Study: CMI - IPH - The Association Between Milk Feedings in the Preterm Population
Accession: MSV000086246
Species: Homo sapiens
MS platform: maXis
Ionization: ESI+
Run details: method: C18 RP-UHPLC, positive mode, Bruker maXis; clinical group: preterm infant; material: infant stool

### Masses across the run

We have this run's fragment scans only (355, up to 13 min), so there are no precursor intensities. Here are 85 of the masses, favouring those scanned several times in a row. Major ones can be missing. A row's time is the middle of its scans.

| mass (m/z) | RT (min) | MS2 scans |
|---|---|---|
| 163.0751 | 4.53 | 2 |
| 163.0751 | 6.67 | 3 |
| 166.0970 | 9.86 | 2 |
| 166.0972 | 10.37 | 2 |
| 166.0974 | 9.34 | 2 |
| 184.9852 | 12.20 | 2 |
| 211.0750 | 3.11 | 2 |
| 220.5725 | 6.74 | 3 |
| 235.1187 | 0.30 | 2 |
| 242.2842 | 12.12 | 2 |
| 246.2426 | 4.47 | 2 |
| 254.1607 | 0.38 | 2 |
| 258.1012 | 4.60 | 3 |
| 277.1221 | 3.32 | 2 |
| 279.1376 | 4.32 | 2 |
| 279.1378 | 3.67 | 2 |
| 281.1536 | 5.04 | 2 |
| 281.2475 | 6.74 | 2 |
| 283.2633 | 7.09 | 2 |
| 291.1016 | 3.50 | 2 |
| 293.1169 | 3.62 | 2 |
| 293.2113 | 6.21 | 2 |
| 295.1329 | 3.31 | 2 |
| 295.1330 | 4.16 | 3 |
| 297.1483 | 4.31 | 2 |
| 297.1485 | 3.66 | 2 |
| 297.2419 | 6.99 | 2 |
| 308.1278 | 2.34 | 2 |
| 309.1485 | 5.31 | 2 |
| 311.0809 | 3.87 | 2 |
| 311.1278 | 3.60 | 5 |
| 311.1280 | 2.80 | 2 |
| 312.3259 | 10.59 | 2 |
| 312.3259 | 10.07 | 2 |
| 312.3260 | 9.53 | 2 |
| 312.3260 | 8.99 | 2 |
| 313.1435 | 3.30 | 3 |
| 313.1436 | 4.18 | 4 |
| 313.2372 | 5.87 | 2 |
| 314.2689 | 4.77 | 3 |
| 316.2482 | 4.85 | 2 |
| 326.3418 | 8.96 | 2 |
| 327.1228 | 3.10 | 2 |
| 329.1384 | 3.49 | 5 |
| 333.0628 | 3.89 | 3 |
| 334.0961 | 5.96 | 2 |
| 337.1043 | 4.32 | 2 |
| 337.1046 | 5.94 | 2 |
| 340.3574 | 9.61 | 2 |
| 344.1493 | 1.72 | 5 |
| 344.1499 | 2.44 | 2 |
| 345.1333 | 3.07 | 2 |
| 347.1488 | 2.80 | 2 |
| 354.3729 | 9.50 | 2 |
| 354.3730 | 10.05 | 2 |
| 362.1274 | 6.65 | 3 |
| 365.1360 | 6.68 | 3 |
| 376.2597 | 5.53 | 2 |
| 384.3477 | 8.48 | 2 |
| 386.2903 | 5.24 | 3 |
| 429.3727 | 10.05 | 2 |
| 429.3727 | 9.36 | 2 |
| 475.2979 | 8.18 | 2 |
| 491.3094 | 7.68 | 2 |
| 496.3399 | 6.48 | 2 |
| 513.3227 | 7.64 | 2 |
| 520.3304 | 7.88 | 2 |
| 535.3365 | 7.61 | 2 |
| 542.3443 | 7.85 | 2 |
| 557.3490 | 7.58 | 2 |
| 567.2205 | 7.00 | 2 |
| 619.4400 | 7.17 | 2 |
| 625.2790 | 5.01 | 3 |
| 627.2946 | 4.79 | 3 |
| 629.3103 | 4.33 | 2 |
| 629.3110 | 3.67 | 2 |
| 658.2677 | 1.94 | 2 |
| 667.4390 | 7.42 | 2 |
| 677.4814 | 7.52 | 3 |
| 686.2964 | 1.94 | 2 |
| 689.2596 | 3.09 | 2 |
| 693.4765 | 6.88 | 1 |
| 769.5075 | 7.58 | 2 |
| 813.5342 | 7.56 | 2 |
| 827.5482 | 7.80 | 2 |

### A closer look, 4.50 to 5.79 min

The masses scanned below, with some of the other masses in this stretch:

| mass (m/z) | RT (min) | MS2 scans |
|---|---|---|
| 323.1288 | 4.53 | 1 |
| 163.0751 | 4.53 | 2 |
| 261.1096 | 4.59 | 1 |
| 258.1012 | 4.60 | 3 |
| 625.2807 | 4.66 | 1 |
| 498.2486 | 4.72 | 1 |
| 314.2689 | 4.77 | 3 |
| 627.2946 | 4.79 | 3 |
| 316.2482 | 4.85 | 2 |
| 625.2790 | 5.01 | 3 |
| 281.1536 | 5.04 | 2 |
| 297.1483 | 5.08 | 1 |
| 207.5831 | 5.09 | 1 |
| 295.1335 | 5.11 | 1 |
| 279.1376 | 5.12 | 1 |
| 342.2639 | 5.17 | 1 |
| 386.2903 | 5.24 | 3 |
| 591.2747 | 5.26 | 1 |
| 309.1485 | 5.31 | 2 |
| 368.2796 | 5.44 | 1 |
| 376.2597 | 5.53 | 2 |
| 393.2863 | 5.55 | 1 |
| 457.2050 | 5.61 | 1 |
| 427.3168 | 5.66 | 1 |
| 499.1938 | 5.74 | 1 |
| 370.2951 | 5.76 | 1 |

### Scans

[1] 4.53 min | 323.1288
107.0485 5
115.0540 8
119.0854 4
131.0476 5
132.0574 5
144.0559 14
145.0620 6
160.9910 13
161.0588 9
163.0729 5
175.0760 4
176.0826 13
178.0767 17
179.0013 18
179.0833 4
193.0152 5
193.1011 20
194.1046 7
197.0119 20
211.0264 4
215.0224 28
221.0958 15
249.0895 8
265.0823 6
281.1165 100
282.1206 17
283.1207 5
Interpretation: Reads as calcium adduct ion (CaC17H24O2Na+). Estimated probability 0.56.

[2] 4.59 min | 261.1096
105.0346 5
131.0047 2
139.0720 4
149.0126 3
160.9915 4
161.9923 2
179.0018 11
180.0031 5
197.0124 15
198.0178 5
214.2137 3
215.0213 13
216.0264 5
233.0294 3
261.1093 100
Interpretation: Composition C13H18NaO4+; not identified further. Another ion of the same compound would help confirm this.

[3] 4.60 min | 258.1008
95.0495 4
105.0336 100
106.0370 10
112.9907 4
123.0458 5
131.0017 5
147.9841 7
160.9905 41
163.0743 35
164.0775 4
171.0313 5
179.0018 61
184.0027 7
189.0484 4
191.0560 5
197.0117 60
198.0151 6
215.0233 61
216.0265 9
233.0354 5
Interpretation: Reads as calcium adduct ion (CaC10H20NO4+). Estimated probability 0.52.

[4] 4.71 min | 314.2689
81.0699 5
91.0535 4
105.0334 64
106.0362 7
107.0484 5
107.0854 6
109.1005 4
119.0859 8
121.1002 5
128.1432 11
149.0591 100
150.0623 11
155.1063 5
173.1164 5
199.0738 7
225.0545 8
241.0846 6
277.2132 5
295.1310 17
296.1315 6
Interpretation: Best ion formula, uncertain: C18H36NO3+.

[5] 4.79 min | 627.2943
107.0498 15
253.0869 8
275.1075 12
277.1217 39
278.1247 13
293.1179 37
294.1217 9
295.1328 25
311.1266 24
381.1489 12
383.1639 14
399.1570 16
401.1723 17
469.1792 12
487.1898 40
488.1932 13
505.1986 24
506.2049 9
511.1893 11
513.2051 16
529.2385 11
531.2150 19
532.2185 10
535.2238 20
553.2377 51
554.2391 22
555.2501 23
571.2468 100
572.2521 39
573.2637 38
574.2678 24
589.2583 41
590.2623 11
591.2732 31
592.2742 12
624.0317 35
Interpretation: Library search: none. No confident formula. Precursor loses 2 H2O to 591.2732, 3 H2O to 573.2637.

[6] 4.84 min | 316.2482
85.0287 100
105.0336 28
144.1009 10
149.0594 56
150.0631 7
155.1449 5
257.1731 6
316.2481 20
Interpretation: Composition C17H34NO4+; not identified further. A better scan would help confirm this. Estimated probability 0.96.
Peaks: 316.2481 precursor; 149.0594 C9H9O2+; 105.0336 C7H5O+; 85.0287 C4H5O2+

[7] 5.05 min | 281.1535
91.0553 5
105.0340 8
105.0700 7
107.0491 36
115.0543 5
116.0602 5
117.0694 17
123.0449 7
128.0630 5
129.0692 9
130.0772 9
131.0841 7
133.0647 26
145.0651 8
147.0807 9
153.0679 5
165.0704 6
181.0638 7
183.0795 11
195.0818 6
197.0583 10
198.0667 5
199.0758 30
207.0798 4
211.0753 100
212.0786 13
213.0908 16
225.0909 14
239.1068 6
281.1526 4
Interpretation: Likely formula C19H20O2 ([M+H]+, ion C19H21O2+). Estimated probability 0.79.
Peaks: 281.1526 precursor; 239.1068 C16H15O2+ (loss of C3H6); 225.0909 C15H13O2+ (loss of C4H8); 213.0908 C14H13O2+ (loss of C5H8); 211.0753 C14H11O2+ (loss of C5H10); 207.0798 C15H11O+ (loss of C4H10O); 199.0758 C13H11O2+ (loss of C6H10); 183.0795 C13H11O+ (loss of C6H10O); 165.0704 C13H9+ (loss of C6H12O2); 147.0807 C10H11O+ (loss of C9H10O); 145.0651 C10H9O+ (loss of C9H12O); 133.0647 C9H9O+ (loss of C10H12O); 129.0692 C10H9+ (loss of C9H12O2); 123.0449 C7H7O2+ (loss of C12H14); 117.0694 C9H9+ (loss of C10H12O2); 115.0543 C9H7+ (loss of C10H14O2); 107.0491 C7H7O+ (loss of C12H14O); 105.0700 C8H9+ (loss of C11H12O2); 105.0340 C7H5O+ (loss of C12H16O)
Candidates for C19H20O2 [M+H]+, with the chance of each: Oc1ccc2cc1Oc1ccc(cc1)CCCC=CCC2, p=46%; none of these, p=54%

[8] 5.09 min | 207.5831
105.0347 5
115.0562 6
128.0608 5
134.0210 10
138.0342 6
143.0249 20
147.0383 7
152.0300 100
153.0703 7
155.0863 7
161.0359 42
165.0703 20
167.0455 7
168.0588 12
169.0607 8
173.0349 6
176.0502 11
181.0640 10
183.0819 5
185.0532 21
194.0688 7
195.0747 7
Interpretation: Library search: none. No confident formula.

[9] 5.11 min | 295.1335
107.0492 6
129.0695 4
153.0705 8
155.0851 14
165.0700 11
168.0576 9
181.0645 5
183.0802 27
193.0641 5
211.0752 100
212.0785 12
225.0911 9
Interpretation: Best ion formula, uncertain: C19H19O3+. Estimated probability 0.57.
Peaks: 225.0911 C15H13O2+ (loss of C4H6O); 211.0752 C14H11O2+ (loss of C5H8O); 193.0641 C14H9O+ (loss of C5H10O2); 183.0802 C13H11O+ (loss of C6H8O2); 181.0645 C13H9O+ (loss of C6H10O2); 165.0700 C13H9+ (loss of C6H10O3); 155.0851 C12H11+ (loss of C7H8O3); 153.0705 C12H9+ (loss of C7H10O3); 129.0695 C10H9+ (loss of C9H10O3); 107.0492 C7H7O+ (loss of C12H12O2)

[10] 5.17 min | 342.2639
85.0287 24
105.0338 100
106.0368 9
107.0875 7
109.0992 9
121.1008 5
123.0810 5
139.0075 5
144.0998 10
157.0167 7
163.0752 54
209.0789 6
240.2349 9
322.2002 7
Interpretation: A weak lead: CAR 12:1, C19H36NO4, [M]+. A better scan would help confirm this. Estimated probability 0.59.
Peaks: 163.0752 C10H11O2+; 123.0810 C8H11O+; 121.1008 C9H13+; 105.0338 C7H5O+; 85.0287 C4H5O2+

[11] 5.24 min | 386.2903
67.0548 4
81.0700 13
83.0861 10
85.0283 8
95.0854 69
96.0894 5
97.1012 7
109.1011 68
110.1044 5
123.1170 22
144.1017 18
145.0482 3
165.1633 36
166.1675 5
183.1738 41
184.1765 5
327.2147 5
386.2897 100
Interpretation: Likely formula C21H39NO5 ([M+H]+, ion C21H40NO5+). Estimated probability 0.85.
Peaks: 386.2897 precursor; 183.1738 C12H23O+; 165.1633 C12H21+; 144.1017 C7H14NO2+; 123.1170 C9H15+; 109.1011 C8H13+; 97.1012 C7H13+; 95.0854 C7H11+; 85.0283 C4H5O2+; 83.0861 C6H11+; 81.0700 C6H9+; 67.0548 C5H7+

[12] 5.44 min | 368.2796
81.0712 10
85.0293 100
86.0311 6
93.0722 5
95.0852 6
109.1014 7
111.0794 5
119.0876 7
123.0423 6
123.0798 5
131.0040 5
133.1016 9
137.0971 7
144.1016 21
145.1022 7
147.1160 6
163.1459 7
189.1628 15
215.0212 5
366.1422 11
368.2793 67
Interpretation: Composition C21H38NO4+; not identified further. Estimated probability 0.98. Class: Fatty Acyls. A better scan would help confirm this.
Peaks: 368.2793 precursor; 147.1160 C11H15+; 144.1016 C7H14NO2+; 133.1016 C10H13+; 123.0798 C8H11O+; 109.1014 C8H13+; 95.0852 C7H11+; 85.0293 C4H5O2+

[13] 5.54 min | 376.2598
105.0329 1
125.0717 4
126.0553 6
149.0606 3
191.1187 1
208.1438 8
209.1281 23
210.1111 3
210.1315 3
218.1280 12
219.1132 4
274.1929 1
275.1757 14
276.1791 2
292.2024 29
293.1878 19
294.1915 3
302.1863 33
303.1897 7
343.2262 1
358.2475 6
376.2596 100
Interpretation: [M+H]+ of C21H33N3O3, probably CC(C)(C)C(=O)Nc1cc(NC(=O)C(C)(C)C)cc(NC(=O)C(C)(C)C)c1. Estimated probability 0.70. Class: Benzene and substituted derivatives.
Peaks: 376.2596 precursor; 302.1863 C17H24N3O2+ (loss of C4H10O); 293.1878 C19H23N3+•; 292.2024 C16H26N3O2+ (loss of C5H8O); 275.1757 C16H23N2O2+ (loss of C5H11NO); 219.1132 C12H15N2O2+ (loss of C9H19NO); 218.1280 C12H16N3O+ (loss of C9H18O2); 209.1281 C11H17N2O2+ (loss of C10H17NO); 208.1438 C11H18N3O+ (loss of C10H16O2); 191.1187 C11H15N2O+ (loss of C10H19NO2); 149.0606 C9H9O2+; 126.0553 C6H8NO2+; 125.0717 C6H9N2O+; 105.0329 C7H5O+
Candidates for C21H33N3O3 [M+H]+, with the chance of each: CC(C)(C)C(=O)Nc1cc(NC(=O)C(C)(C)C)cc(NC(=O)C(C)(C)C)c1, p=70%; none of these, p=30%

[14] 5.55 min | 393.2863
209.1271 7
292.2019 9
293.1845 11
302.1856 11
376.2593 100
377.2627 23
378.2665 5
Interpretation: Comes out with scan 13, and together they fit one molecule, C21H33N3O3, as [M+H]+ there and [M+NH4]+ here. [M+NH4]+ of C21H33N3O3; best candidate, uncertain: CC(C)(C)C(=O)Nc1cc(NC(=O)C(C)(C)C)cc(NC(=O)C(C)(C)C)c1. Estimated probability 0.67. Class: Benzene and substituted derivatives.
Peaks: 376.2593 C21H34N3O3+ (loss of NH3); 292.2019 C16H26N3O2+ (loss of C5H11NO)
Candidates for C21H33N3O3 [M+NH4]+, with the chance of each: CC(C)(C)C(=O)Nc1cc(NC(=O)C(C)(C)C)cc(NC(=O)C(C)(C)C)c1, p=67%; N-[3,5-bis(2-methylbutanoylamino)phenyl]-2-methylbutanamide, CCC(C)C(=O)Nc1cc(NC(=O)C(C)CC)cc(NC(=O)C(C)CC)c1, p=5%; none of these, p=28%

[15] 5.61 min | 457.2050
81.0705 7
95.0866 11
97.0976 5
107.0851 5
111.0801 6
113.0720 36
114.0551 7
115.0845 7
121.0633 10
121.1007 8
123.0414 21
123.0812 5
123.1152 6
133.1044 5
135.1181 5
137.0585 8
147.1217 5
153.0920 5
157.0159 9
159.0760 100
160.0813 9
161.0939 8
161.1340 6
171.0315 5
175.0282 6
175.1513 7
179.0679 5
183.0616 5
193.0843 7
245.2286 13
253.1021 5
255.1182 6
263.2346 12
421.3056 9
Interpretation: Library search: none. No confident formula. Small ions: 159.0760 C6H11N2O3+, 114.0551 C5H8NO2+, 111.0801 C7H11O+, 107.0851 C8H11+.

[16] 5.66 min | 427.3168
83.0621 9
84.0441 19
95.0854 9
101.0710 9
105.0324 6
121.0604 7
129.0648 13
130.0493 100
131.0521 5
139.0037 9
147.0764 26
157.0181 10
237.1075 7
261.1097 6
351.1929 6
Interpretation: Likely formula C23H42N2O5 ([M+H]+, ion C23H43N2O5+). Estimated probability 0.90. Class: Carboxylic acids and derivatives.
Peaks: 147.0764 C5H11N2O3+; 130.0493 C5H8NO3+; 121.0604 C3H9N2O3+; 101.0710 C4H9N2O+; 95.0854 C7H11+; 84.0441 C4H6NO+

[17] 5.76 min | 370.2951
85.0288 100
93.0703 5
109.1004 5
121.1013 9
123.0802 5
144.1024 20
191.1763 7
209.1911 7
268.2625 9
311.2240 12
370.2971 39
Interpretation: A weak lead: CAR 14:1, C21H40NO4, [M]+. Estimated probability 0.57.
Peaks: 370.2971 precursor; 268.2625 C17H34NO+ (loss of C4H6O3); 144.1024 C7H14NO2+; 123.0802 C8H11O+; 121.1013 C9H13+; 109.1004 C8H13+; 93.0703 C7H9+; 85.0288 C4H5O2+

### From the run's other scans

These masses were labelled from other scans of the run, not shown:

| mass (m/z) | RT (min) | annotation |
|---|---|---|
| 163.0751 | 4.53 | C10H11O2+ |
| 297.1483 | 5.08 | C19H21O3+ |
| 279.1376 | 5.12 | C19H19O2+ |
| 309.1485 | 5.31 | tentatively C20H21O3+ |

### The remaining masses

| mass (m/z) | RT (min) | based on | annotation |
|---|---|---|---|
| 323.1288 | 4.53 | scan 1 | probably a calcium adduct ion |
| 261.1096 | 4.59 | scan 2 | probably C13H18NaO4+ |
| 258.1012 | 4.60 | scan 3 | probably a calcium adduct ion |
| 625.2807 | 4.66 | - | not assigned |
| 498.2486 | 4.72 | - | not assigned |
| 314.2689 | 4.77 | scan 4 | tentatively C18H36NO3+ |
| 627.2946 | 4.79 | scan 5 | not assigned |
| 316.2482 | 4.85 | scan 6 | probably C17H34NO4+ |
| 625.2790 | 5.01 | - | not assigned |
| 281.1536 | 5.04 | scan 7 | probably C19H20O2 [M+H]+ |
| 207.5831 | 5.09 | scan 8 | not assigned |
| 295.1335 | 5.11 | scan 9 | tentatively C19H19O3+ |
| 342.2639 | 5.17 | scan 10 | tentatively CAR 12:1, C19H36NO4 [M]+ |
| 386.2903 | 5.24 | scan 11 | probably C21H39NO5 [M+H]+ |
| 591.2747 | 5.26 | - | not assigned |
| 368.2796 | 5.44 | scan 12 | probably C21H38NO4+ |
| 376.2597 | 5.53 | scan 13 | likely CC(C)(C)C(=O)Nc1cc(NC(=O)C(C)(C)C)cc(NC(=O)C(C)(C)C)c1, C21H33N3O3 [M+H]+, usually a lab contaminant |
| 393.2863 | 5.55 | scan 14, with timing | probably [M+NH4]+ of the molecule that gives 376.2597 (C21H33N3O3), usually a lab contaminant |
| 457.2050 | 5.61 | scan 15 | not assigned |
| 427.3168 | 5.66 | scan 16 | probably C23H42N2O5 [M+H]+ |
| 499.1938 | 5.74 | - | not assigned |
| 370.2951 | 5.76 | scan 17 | tentatively CAR 14:1, C21H40NO4 [M]+ |

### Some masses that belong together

- At 5.53 min, 2 masses probably come from one molecule, likely CC(C)(C)C(=O)Nc1cc(NC(=O)C(C)(C)C)cc(NC(=O)C(C)(C)C)c1 (C21H33N3O3), usually a lab contaminant: 376.2597 [M+H]+ and 393.2863 [M+NH4]+.